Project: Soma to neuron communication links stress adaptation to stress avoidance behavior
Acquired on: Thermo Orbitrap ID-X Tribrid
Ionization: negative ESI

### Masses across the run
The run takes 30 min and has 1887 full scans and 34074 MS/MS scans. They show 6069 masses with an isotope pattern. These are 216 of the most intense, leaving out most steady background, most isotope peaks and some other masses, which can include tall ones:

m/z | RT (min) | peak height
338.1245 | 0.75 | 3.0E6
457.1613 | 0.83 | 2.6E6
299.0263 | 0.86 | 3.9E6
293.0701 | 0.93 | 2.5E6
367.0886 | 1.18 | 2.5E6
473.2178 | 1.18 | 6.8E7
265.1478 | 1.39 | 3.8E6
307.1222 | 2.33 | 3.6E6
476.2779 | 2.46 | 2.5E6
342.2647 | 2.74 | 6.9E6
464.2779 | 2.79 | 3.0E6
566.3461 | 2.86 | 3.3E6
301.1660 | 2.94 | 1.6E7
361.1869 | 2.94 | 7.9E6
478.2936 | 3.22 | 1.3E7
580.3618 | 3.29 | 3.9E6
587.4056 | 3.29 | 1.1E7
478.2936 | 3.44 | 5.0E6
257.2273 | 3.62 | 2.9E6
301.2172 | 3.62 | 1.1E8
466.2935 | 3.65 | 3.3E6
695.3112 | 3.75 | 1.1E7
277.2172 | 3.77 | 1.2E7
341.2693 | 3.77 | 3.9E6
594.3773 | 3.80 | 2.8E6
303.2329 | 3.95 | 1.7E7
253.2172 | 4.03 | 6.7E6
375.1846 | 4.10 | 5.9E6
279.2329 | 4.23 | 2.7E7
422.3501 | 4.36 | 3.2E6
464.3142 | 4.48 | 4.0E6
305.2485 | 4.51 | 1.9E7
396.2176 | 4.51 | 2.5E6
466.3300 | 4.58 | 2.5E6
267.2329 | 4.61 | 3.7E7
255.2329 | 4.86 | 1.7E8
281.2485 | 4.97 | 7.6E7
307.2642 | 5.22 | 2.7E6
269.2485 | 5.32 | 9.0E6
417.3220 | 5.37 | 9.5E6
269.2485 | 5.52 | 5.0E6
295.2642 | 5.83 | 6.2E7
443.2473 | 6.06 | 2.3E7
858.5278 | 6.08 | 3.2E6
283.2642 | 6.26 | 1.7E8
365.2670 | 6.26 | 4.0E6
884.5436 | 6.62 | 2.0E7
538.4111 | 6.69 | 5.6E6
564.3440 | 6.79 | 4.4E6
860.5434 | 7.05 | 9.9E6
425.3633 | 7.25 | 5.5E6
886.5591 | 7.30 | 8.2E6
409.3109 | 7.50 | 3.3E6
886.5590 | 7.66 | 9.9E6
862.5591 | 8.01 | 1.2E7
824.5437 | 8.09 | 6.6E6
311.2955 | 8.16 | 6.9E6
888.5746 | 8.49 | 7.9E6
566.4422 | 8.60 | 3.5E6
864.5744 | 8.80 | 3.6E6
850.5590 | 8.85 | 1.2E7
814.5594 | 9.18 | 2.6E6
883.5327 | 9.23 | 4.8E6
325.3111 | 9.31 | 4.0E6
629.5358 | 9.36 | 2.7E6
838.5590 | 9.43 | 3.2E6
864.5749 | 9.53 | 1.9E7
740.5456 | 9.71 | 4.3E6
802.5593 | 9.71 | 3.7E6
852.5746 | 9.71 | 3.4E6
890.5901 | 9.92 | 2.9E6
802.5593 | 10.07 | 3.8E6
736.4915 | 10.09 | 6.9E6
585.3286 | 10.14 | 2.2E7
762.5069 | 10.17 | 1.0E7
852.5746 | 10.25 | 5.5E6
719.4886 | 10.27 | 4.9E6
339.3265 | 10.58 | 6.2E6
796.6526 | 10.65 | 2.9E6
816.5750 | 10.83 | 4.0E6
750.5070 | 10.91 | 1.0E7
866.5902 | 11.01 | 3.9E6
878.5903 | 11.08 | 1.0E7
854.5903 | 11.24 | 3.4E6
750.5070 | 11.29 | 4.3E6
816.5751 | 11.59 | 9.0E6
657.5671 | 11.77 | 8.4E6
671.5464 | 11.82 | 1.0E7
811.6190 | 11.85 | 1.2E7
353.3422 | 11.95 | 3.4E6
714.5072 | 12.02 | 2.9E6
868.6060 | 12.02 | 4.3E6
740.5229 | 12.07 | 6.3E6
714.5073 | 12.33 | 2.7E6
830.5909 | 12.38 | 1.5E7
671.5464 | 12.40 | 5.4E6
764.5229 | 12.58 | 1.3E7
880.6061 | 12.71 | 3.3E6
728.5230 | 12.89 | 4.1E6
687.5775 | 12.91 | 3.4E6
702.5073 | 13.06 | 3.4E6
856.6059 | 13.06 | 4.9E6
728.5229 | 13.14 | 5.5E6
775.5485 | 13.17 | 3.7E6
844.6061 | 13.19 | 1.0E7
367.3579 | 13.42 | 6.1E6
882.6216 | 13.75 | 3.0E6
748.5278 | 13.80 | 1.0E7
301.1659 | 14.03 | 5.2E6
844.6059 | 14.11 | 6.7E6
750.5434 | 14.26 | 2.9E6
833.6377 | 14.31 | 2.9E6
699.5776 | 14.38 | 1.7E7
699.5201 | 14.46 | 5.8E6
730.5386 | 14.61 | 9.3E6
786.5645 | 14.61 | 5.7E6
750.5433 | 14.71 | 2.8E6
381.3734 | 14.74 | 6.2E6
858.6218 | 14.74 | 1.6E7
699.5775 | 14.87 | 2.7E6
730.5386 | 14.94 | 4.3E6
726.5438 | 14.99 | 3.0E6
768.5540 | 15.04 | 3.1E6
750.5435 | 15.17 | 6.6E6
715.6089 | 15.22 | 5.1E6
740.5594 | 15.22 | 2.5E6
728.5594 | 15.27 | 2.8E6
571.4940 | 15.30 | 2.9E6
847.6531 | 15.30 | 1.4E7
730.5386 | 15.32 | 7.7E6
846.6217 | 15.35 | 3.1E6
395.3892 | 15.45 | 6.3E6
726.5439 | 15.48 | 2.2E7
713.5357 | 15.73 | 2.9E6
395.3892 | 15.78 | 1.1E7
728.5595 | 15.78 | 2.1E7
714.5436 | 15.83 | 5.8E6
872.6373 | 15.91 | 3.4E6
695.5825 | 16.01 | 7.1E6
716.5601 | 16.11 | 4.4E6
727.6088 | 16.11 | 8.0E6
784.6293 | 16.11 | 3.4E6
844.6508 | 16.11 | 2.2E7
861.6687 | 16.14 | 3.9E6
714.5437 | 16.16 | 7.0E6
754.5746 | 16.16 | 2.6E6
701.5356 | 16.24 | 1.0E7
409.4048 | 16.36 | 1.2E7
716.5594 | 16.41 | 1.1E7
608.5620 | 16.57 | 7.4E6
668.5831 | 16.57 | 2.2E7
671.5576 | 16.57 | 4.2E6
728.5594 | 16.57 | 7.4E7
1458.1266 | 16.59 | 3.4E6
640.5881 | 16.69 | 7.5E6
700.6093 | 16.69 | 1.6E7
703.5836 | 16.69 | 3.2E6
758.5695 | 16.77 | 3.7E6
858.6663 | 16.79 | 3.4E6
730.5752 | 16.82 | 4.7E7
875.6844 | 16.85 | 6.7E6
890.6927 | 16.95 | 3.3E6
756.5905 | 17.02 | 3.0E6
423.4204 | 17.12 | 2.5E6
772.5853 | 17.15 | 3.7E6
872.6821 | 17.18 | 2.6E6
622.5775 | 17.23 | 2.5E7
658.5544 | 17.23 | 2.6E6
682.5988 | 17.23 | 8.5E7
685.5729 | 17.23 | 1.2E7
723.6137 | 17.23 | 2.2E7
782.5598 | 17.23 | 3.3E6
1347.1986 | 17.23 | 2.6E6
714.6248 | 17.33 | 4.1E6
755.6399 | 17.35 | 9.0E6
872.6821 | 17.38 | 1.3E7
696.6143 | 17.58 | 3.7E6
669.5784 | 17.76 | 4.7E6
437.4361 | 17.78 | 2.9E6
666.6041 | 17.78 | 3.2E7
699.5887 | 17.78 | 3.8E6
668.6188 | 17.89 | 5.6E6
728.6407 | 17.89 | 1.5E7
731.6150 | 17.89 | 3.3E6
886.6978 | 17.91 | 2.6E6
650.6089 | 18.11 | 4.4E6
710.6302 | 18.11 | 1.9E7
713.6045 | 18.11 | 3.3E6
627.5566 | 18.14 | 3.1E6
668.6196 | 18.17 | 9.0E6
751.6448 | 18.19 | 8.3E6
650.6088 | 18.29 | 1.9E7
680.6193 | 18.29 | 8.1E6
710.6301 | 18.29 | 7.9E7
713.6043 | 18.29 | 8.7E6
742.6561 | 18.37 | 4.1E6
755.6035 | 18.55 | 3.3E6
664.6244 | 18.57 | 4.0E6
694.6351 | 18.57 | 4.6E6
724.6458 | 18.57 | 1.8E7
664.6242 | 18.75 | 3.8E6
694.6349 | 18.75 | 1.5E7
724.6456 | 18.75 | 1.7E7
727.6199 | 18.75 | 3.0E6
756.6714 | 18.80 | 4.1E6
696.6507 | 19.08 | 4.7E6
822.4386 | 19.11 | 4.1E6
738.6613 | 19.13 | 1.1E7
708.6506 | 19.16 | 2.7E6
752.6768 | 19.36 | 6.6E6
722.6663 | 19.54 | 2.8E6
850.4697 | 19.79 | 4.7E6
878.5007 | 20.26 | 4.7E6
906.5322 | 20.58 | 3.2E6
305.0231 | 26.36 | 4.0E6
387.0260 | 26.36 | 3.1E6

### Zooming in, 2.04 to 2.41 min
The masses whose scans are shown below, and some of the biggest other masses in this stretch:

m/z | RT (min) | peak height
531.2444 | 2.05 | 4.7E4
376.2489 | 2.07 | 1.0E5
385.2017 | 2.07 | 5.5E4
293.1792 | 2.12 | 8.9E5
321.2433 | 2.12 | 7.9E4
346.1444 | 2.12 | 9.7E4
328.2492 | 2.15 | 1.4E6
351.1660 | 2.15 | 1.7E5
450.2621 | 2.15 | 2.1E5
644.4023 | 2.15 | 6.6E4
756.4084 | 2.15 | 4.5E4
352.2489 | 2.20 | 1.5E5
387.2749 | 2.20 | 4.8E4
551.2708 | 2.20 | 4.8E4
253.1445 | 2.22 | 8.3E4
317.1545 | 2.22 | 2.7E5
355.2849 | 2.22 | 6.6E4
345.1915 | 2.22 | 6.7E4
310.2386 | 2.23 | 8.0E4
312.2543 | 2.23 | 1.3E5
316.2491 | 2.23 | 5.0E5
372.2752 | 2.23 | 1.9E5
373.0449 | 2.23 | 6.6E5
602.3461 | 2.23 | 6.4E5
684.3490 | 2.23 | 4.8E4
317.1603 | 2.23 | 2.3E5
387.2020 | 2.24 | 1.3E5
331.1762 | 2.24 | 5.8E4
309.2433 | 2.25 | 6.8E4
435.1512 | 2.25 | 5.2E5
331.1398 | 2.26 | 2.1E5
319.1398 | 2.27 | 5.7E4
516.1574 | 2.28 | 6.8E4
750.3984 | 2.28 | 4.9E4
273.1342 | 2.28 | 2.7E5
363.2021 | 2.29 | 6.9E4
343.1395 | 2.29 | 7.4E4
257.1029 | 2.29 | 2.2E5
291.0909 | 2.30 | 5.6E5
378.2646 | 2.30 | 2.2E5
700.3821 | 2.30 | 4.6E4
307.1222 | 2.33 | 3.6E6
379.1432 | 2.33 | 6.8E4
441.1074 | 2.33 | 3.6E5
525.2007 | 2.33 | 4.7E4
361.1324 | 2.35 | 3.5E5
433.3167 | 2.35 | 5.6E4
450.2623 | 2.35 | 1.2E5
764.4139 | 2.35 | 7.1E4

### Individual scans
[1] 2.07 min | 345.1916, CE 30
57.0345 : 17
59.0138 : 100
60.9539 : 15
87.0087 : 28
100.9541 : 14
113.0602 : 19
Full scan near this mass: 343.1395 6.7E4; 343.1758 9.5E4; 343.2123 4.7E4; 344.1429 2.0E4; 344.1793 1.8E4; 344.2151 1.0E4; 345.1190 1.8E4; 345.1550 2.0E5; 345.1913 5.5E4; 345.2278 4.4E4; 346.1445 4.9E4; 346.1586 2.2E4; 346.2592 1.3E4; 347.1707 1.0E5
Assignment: Composition C17H29O7-; not identified further.
Peaks: 113.0602 C6H9O2-; 87.0087 C3H3O3-; 59.0138 C2H3O2-; 57.0345 C3H5O-

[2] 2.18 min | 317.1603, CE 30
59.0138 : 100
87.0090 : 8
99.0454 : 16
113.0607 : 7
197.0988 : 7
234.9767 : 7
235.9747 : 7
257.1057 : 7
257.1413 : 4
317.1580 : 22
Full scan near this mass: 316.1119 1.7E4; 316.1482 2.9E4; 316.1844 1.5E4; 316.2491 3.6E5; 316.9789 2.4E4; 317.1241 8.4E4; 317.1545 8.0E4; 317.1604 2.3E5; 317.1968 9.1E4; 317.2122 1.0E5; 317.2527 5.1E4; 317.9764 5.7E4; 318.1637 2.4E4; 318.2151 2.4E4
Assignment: Composition C15H25O7-; not identified further.
Peaks: 317.1580 C15H25O7- precursor; 113.0607 C6H9O2-; 99.0454 C5H7O2-; 87.0090 C3H3O3-; 59.0138 C2H3O2-

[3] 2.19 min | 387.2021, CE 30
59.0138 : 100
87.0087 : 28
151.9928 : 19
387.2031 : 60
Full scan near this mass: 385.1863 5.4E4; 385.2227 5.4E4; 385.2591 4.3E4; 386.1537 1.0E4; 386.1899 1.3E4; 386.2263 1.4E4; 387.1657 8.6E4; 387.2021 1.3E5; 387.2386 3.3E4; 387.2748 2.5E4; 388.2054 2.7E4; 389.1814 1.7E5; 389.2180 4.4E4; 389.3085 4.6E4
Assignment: Composition C19H31O8-; not identified further.
Peaks: 387.2031 C19H31O8- precursor; 87.0087 C3H3O3-; 59.0138 C2H3O2-

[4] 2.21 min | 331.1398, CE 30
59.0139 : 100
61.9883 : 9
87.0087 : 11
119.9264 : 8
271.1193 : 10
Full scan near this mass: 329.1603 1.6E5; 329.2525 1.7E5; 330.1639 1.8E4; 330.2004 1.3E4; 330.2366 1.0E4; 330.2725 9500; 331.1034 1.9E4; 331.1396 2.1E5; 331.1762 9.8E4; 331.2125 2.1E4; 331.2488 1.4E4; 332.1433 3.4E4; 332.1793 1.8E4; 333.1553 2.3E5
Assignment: Composition C15H23O8-; not identified further.
Peaks: 271.1193 C13H19O6- (C2H4O2 lost); 87.0087 C3H3O3-; 59.0139 C2H3O2-

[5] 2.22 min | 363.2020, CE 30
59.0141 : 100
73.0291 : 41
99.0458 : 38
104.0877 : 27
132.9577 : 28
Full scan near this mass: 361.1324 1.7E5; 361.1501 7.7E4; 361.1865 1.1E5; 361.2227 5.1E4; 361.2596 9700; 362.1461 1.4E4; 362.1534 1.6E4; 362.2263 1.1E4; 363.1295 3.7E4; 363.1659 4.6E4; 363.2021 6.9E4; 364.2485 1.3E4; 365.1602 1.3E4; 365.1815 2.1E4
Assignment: Composition C17H31O8-; not identified further.
Peaks: 99.0458 C5H7O2-; 73.0291 C3H5O2-; 59.0141 C2H3O2-

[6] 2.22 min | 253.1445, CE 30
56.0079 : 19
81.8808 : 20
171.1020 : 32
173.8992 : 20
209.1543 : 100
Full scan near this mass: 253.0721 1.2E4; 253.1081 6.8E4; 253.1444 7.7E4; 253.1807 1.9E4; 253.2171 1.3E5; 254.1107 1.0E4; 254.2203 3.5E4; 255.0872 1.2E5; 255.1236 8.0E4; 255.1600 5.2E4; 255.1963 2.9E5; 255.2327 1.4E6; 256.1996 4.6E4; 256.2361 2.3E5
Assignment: Ion C14H21O4-, likely [M-H]- of C14H22O4; structure open. The spectrum may be mixed.
Chance of each structure for C14H22O4 [M-H]-: C=C1C(=O)OC(CCCCCCCC)C1C(=O)O (0.26); 4-methyl-2-octyl-5-oxo-2H-furan-3-carboxylic acid, CCCCCCCCC1OC(=O)C(C)=C1C(=O)O (0.06); other (0.68)
Peaks: 209.1543 C13H21O2- (CO2 lost); 171.1020 C9H15O3- (C5H6O lost)

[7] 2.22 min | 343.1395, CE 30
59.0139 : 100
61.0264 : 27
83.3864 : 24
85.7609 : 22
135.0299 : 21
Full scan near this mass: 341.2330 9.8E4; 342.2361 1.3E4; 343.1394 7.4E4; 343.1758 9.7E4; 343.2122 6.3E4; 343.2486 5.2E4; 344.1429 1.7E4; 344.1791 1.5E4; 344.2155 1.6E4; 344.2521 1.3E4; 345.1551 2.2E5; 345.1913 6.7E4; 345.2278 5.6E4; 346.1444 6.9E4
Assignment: Composition C16H23O8-; not identified further. The spectrum may be mixed.
Peaks: 135.0299 C4H7O5-; 59.0139 C2H3O2-

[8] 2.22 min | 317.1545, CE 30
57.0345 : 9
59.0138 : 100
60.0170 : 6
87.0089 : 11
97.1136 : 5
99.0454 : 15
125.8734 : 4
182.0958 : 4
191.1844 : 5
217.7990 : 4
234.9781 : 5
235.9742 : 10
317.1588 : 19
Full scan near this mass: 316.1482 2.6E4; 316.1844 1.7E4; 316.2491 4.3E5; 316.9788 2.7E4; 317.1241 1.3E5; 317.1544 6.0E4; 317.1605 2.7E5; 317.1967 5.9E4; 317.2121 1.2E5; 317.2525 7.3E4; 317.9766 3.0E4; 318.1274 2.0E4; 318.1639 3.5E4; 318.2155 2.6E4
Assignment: Ranked ion formulas (unconfirmed): C22H21O2-, score 0.81. The first would be C22H22O2 as [M-H]-. Under C22H21O2-: fragment formulas: 99.0454 C5H7O2-, 59.0138 C2H3O2-, 57.0345 C3H5O-. The spectrum may be mixed.

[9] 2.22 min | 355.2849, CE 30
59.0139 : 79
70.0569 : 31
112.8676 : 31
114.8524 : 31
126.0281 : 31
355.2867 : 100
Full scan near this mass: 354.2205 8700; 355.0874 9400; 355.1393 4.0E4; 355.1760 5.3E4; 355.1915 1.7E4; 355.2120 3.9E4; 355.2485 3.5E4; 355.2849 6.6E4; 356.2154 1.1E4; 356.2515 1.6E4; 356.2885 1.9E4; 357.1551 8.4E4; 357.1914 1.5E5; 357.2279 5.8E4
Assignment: Composition C21H39O4-; not identified further. The spectrum may be mixed.

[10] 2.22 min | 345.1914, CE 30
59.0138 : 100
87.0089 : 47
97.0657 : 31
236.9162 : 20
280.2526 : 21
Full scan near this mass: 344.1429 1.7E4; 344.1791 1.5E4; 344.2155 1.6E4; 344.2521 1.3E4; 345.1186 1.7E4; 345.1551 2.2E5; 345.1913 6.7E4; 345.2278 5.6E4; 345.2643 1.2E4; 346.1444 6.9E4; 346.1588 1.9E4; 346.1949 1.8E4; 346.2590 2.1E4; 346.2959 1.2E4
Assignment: Composition C17H29O7-; not identified further.
Peaks: 97.0657 C6H9O-; 87.0089 C3H3O3-; 59.0138 C2H3O2-

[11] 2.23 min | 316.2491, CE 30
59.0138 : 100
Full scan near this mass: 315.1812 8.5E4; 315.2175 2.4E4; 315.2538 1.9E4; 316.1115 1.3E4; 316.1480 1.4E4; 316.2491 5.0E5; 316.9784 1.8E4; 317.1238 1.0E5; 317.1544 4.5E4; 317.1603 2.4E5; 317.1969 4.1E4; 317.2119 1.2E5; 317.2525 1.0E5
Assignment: Composition C17H34NO4-; not identified further. This scan alone may not settle the call.
Peaks: 59.0138 C2H3O2-

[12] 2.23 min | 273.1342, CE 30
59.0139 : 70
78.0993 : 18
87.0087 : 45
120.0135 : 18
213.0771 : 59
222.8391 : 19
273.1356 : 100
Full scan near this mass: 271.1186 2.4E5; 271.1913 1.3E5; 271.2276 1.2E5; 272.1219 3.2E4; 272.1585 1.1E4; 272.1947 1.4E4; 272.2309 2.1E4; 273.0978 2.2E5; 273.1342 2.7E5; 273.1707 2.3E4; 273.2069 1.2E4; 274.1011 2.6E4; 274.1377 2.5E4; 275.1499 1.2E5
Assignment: Composition C13H21O6-; not identified further.
Peaks: 273.1356 C13H21O6- precursor; 213.0771 C10H13O5- (C3H8O lost); 87.0087 C3H3O3-; 59.0139 C2H3O2-

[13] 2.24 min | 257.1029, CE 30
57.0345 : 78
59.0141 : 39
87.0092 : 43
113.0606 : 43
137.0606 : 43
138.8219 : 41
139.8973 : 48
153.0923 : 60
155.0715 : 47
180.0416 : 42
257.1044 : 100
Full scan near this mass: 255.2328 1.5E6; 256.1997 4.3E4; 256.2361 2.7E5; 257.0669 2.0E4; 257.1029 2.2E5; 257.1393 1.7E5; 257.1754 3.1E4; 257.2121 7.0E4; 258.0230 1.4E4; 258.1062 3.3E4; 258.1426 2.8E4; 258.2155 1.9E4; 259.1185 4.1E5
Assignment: Composition C12H17O6-; not identified further.
Peaks: 257.1044 C12H17O6- precursor; 155.0715 C8H11O3-; 153.0923 C9H13O2-; 137.0606 C8H9O2-; 113.0606 C6H9O2-; 87.0092 C3H3O3-; 59.0141 C2H3O2-; 57.0345 C3H5O-

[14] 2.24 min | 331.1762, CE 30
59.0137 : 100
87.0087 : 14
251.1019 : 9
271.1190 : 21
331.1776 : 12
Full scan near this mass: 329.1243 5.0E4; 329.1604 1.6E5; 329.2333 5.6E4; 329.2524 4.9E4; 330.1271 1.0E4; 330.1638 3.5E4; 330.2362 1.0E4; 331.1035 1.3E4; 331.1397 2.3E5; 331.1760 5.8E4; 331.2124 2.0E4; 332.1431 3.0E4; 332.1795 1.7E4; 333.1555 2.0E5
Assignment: Composition C16H27O7-; not identified further.
Peaks: 331.1776 C16H27O7- precursor; 271.1190 C13H19O6- (C3H8O lost); 87.0087 C3H3O3-; 59.0137 C2H3O2-

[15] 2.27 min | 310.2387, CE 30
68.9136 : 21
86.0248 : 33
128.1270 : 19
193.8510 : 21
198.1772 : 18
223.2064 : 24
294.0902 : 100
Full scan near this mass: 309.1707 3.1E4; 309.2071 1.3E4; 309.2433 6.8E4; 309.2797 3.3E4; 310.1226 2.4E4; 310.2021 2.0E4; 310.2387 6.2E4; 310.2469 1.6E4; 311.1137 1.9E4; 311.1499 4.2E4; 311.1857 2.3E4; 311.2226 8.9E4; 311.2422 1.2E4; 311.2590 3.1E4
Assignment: Tentative composition C18H32NO3-. Another ion of the same compound would help confirm this. Much of the strong signal is not assigned to this ion. The spectrum may be mixed.

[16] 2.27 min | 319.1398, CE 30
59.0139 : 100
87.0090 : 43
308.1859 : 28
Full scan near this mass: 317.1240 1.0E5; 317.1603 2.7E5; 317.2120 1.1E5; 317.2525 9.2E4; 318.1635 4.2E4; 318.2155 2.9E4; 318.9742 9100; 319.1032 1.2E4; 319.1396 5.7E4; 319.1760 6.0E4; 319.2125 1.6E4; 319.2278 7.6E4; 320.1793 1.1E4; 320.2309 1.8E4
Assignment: Tentative composition C14H23O8-. The spectrum may be mixed.
Peaks: 87.0090 C3H3O3-; 59.0139 C2H3O2-

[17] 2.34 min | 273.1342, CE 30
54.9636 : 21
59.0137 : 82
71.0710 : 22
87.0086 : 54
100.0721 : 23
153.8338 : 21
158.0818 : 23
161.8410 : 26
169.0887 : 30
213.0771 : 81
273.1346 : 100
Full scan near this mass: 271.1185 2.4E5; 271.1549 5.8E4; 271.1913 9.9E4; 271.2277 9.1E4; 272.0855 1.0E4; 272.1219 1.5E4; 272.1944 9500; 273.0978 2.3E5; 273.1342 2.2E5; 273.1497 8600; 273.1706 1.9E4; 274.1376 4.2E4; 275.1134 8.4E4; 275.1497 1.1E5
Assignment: Composition C13H21O6-; not identified further. This scan alone may not settle the call. The spectrum may be mixed.
Peaks: 273.1346 C13H21O6- precursor; 213.0771 C10H13O5- (C3H8O lost); 87.0086 C3H3O3-; 59.0137 C2H3O2-

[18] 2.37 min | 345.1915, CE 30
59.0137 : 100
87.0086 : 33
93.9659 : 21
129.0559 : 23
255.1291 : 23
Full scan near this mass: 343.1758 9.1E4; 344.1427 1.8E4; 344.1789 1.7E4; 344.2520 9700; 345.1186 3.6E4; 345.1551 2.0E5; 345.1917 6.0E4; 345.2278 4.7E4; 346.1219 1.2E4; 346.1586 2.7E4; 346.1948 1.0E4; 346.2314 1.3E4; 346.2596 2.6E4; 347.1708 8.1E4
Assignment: Composition C17H29O7-; not identified further.
Peaks: 129.0559 C6H9O3-; 87.0086 C3H3O3-; 59.0137 C2H3O2-

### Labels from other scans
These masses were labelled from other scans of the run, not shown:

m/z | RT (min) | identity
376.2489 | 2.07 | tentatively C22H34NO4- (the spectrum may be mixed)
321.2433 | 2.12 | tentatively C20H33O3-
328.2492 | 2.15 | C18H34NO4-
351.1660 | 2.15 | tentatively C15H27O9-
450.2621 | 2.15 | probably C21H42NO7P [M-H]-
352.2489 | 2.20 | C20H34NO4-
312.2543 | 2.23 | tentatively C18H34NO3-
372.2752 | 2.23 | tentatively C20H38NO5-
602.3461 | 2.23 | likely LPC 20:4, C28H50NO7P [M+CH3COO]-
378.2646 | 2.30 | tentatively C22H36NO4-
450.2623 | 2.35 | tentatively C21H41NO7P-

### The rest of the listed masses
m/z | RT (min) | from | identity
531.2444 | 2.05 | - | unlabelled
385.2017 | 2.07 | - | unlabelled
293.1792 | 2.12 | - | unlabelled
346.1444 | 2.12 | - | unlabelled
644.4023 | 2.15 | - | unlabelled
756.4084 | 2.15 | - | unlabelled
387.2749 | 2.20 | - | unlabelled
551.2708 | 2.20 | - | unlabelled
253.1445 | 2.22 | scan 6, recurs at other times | probably C14H22O4 [M-H]- (the spectrum may be mixed) (perhaps background, or a peak's tail)
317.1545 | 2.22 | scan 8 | unlabelled
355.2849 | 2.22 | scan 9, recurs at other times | probably C21H39O4- (the spectrum may be mixed) (perhaps background, or a peak's tail)
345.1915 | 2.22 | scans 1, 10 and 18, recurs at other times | C17H29O7- (perhaps background, or a peak's tail)
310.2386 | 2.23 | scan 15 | tentatively C18H32NO3- (the spectrum may be mixed)
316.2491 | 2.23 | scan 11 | probably C17H34NO4-
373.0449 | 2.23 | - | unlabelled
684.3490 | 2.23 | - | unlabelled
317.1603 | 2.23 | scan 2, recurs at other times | C15H25O7- (perhaps background, or a peak's tail)
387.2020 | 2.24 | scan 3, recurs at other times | C19H31O8- (perhaps background, or a peak's tail)
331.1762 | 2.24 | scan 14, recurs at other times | C16H27O7- (perhaps background, or a peak's tail)
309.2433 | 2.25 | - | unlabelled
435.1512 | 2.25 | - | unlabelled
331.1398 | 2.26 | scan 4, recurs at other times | C15H23O8- (perhaps background, or a peak's tail)
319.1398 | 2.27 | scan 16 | tentatively C14H23O8- (the spectrum may be mixed)
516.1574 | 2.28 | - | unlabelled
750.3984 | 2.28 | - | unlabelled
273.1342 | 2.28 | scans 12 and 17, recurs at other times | C13H21O6- (perhaps background, or a peak's tail)
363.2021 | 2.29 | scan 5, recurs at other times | C17H31O8- (perhaps background, or a peak's tail)
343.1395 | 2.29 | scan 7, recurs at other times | C16H23O8- (the spectrum may be mixed) (perhaps background, or a peak's tail)
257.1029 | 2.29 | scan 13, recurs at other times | C12H17O6- (perhaps background, or a peak's tail)
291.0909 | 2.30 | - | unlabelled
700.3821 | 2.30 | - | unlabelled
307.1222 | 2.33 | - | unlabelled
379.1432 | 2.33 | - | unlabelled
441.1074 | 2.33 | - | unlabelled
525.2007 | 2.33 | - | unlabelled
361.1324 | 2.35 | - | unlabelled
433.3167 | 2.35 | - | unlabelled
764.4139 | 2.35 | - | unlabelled